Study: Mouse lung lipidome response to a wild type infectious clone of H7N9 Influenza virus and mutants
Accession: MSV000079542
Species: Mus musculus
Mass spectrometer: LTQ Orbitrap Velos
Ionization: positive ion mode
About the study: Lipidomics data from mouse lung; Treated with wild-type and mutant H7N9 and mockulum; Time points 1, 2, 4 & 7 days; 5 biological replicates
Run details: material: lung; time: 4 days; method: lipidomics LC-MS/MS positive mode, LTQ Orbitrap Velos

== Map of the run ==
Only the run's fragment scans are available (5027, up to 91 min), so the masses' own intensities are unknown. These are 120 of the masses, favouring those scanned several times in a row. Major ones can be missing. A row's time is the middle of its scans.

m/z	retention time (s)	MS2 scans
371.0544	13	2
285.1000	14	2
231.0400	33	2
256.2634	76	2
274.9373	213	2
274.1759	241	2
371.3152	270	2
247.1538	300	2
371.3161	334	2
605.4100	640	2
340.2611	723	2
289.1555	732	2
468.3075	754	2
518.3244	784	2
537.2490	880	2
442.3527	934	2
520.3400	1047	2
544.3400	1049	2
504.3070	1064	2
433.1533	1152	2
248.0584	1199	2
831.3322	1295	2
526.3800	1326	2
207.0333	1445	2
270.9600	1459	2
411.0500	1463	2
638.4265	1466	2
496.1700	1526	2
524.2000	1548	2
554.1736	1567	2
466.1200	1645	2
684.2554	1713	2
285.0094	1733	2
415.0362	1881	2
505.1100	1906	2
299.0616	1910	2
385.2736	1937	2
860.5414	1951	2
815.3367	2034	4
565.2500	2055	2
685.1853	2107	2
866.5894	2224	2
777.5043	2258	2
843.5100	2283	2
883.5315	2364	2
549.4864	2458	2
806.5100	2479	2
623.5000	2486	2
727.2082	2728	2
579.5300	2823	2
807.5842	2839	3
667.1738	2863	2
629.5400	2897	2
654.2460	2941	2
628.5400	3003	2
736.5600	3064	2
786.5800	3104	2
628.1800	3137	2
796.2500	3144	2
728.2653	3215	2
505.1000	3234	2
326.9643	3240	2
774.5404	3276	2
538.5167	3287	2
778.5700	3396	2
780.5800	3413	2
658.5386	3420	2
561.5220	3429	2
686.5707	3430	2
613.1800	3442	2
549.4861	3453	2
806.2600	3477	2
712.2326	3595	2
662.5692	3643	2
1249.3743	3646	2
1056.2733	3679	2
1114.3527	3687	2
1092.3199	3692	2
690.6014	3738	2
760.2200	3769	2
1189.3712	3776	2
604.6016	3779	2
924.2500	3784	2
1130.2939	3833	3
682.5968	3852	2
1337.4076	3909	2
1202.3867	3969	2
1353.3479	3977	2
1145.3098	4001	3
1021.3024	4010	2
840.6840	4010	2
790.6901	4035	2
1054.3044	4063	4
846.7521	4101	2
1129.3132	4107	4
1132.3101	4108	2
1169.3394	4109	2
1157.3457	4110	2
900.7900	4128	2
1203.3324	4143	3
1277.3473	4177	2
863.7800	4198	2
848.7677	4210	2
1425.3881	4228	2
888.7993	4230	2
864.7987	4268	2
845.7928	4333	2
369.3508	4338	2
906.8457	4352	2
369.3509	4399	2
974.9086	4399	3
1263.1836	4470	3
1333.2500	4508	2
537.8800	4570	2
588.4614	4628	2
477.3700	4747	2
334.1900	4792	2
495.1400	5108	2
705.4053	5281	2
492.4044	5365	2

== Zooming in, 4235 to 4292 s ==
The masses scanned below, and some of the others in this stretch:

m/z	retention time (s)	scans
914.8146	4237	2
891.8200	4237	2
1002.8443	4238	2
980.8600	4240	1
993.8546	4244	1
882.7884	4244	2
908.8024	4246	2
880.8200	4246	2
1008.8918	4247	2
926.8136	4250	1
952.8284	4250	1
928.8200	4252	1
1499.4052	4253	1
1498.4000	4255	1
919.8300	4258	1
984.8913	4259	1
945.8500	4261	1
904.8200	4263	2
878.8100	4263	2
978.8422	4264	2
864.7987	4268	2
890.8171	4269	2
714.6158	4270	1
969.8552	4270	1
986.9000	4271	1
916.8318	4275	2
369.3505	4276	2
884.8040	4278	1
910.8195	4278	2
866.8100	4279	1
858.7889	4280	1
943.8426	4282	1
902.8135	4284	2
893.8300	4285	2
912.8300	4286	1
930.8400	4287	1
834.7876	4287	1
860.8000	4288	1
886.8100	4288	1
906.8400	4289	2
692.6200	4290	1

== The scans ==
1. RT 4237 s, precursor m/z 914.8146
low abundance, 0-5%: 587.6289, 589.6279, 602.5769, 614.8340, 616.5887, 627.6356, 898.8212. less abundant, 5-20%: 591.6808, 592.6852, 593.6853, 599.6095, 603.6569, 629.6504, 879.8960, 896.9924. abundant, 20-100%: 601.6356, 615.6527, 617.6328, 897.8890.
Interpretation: Best ion formula, uncertain: C58H108NO6+.

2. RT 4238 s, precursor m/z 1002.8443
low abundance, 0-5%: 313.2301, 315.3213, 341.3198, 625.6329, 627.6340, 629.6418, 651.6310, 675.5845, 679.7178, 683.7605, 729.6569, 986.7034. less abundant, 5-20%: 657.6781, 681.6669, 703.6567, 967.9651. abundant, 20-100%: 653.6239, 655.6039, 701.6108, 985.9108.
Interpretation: Best ion formula, uncertain: C65H112NO6+.

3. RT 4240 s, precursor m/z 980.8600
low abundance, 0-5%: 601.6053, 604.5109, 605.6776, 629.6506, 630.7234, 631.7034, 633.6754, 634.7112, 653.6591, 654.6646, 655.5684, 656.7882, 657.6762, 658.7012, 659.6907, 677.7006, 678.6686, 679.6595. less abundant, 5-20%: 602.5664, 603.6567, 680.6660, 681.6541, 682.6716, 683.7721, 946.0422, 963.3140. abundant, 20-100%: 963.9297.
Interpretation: Best ion formula, uncertain: C63H114NO6+. Much of the strong signal is not assigned to this ion.

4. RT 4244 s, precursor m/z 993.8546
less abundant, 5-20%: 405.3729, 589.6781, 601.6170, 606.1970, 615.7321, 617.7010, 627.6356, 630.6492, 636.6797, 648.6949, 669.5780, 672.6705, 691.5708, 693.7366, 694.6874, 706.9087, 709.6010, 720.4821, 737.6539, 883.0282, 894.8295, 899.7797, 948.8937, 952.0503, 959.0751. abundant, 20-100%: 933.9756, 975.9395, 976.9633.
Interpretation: Best ion formula, uncertain: C63H113N2O6+. This ion alone may not settle the call.

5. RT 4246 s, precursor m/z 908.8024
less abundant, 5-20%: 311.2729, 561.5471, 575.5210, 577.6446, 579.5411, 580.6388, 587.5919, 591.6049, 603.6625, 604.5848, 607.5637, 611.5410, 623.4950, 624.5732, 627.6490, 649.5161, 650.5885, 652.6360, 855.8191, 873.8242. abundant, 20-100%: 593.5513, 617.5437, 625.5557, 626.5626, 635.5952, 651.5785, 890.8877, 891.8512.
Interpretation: Best ion formula, uncertain: C59H106NO5+. This ion alone may not settle the call. Estimated probability 0.57.
Peak assignments: 311.2729 = C23H35+; 575.5210 = C41H67O+; 580.6388 = C39H82NO+; 591.6049 = C40H79O2+; 593.5513 = C38H73O4+; 607.5637 = C39H75O4+; 611.5410 = C41H71O3+; 624.5732 = C42H74NO2+; 625.5557 = C42H73O3+; 626.5626 = C42H74O3+•; 635.5952 = C41H79O4+; 650.5885 = C44H76NO2+

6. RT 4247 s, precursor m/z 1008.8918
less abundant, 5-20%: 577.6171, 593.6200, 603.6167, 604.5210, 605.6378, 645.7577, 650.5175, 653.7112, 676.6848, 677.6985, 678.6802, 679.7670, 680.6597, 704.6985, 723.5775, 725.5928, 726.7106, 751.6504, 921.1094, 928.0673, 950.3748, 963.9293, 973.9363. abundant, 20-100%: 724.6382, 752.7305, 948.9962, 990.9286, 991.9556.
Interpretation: Best ion formula, uncertain: C65H118NO6+.

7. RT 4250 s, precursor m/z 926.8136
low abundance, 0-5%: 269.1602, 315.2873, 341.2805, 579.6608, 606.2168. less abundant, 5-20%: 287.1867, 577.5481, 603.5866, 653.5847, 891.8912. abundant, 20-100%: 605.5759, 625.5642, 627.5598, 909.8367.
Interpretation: Best ion formula, uncertain: C59H108NO6+. This scan alone may not settle the call. Estimated probability 0.71.
Peak assignments: 603.5866 = C44H75+; 627.5598 = C41H73NO3+•; 653.5847 = C44H77O3+

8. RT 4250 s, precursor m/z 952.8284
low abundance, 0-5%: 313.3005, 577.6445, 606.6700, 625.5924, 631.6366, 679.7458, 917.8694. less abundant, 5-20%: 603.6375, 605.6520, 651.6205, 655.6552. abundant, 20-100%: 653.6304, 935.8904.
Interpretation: Ion formula C61H110NO6+; adduct and structure open. This scan alone may not settle the call. Much of the strong signal is not assigned to this ion.

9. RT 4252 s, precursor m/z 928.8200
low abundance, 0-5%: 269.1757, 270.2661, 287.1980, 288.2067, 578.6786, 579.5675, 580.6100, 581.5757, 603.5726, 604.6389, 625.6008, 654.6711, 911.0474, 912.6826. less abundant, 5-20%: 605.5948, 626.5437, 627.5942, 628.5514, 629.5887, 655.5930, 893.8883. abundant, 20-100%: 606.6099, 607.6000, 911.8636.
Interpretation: Ion formula C59H108NO6+; adduct and structure open. The selected precursor is its M+2 isotope peak. Estimated probability 0.96.

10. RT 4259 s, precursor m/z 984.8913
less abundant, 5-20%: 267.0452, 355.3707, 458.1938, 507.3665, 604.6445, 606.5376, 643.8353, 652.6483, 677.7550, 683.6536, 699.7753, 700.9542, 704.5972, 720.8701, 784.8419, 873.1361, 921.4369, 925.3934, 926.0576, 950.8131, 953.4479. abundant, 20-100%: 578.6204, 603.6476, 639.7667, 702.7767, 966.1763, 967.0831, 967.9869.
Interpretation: Best ion formula, uncertain: C63H118NO6+.

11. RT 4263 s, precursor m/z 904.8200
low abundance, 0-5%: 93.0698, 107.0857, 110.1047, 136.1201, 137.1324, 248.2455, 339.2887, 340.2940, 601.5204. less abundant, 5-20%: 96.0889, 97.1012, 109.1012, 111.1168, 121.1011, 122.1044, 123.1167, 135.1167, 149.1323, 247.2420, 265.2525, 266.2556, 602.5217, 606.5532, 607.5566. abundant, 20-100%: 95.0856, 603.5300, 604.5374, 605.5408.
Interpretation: Ion formula C57H108NO6+; adduct and structure open. The selected precursor is its M+2 isotope peak.

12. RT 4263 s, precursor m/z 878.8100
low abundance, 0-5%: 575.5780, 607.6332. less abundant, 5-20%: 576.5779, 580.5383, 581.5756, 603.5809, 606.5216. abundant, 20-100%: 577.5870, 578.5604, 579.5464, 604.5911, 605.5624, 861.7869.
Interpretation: Best ion formula, uncertain: C55H106NO6+. The selected precursor is its M+2 isotope peak.

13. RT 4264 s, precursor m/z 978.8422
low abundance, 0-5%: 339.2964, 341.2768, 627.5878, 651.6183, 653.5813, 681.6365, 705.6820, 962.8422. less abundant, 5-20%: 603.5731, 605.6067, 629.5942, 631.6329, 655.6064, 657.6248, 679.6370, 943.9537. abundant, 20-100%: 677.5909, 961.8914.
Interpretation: Best ion formula, uncertain: C63H112NO6+. This scan alone may not settle the call. Much of the strong signal is not assigned to this ion.

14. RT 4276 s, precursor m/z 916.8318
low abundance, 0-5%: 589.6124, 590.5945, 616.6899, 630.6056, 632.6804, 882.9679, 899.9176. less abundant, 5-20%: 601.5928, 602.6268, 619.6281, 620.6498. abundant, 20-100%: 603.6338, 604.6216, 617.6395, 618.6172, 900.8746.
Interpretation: Best ion formula, uncertain: C58H110NO6+.

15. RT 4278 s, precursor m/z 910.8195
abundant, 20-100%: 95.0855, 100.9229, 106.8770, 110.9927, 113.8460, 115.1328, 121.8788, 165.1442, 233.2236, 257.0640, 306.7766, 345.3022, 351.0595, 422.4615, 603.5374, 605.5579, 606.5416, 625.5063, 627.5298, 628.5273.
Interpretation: Best ion formula, uncertain: C59H108NO5+. This scan alone may not settle the call.

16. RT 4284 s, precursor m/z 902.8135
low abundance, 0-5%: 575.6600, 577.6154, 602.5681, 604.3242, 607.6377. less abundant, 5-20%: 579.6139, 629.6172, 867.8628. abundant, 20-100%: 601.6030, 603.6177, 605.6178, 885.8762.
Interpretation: Ion formula C57H108NO6+; adduct and structure open.

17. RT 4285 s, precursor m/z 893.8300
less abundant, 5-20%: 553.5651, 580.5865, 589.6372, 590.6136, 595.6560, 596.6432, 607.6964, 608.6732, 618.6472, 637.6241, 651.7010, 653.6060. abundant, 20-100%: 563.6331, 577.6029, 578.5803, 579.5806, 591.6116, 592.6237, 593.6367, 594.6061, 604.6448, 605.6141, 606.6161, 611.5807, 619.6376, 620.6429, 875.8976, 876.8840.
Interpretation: Best ion formula, uncertain: C55H109N2O6+. This ion alone may not settle the call. Estimated probability 0.53.
Peak assignments: 553.5651 = C35H73N2O2+; 577.6029 = C38H77N2O+; 579.5806 = C37H75N2O2+; 589.6372 = C40H81N2+; 593.6367 = C39H81N2O+; 606.6161 = C40H80NO2+; 608.6732 = C41H86NO+; 619.6376 = C42H83O2+; 637.6241 = C40H81N2O3+; 651.7010 = C44H91O2+; 653.6060 = C41H81O5+

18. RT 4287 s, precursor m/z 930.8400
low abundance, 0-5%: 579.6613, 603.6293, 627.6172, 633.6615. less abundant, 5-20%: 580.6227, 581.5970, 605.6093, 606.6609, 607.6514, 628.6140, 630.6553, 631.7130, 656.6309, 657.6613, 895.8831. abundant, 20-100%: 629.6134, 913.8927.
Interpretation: Best ion formula, uncertain: C59H110NO6+. The selected precursor is its M+2 isotope peak.

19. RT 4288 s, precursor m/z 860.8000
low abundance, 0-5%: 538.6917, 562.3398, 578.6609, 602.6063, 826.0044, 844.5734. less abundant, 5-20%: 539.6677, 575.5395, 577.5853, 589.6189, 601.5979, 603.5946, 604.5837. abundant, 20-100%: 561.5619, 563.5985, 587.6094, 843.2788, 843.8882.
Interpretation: Best ion formula, uncertain: C55H106NO5+. This scan alone may not settle the call.

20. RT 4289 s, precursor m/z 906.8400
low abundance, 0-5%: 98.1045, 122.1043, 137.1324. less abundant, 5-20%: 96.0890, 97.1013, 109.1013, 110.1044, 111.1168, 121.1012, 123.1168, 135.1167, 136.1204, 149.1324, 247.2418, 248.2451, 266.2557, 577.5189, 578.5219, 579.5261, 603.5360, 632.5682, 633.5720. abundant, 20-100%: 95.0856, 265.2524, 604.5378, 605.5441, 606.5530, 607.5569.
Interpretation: Best ion formula, uncertain: C57H110NO6+. The selected precursor is its M+2 isotope peak.

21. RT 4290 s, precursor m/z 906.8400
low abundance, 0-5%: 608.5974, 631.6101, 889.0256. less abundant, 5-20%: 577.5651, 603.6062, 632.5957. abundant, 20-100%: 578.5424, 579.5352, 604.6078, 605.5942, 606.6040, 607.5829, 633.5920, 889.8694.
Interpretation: Best ion formula, uncertain: C57H110NO6+. The selected precursor is its M+2 isotope peak.

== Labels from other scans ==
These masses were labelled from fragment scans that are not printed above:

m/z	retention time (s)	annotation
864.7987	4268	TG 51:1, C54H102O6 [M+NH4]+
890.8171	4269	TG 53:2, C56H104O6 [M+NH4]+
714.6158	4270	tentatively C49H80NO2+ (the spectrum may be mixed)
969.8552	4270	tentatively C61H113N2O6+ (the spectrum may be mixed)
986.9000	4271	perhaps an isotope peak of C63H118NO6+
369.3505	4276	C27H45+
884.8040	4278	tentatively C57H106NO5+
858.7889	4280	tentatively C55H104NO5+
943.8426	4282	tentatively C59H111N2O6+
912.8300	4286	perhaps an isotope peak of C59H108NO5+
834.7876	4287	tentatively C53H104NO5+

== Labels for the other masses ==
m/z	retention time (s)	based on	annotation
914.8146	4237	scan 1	tentatively C58H108NO6+
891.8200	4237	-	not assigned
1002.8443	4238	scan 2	tentatively C65H112NO6+
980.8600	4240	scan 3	tentatively C63H114NO6+ (the spectrum may be mixed)
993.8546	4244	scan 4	tentatively C63H113N2O6+
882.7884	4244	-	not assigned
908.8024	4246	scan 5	tentatively C59H106NO5+
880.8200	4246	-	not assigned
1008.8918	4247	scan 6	tentatively C65H118NO6+
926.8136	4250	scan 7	tentatively C59H108NO6+
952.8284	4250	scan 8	probably C61H110NO6+ (the spectrum may be mixed)
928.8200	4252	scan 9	perhaps an isotope peak of C59H108NO6+
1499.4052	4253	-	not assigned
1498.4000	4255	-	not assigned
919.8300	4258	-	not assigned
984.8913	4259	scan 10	tentatively C63H118NO6+
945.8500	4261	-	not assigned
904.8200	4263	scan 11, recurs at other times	perhaps an isotope peak of C57H108NO6+ (perhaps background, or a peak's tail)
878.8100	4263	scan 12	perhaps an isotope peak of C55H106NO6+
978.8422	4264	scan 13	tentatively C63H112NO6+ (the spectrum may be mixed)
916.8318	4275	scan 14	tentatively C58H110NO6+
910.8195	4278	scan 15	tentatively C59H108NO5+
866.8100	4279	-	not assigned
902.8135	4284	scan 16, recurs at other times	probably C57H108NO6+ (perhaps background, or a peak's tail)
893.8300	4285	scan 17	tentatively C55H109N2O6+
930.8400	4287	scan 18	perhaps an isotope peak of C59H110NO6+
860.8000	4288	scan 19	tentatively C55H106NO5+
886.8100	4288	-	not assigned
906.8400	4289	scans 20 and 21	perhaps an isotope peak of C57H110NO6+
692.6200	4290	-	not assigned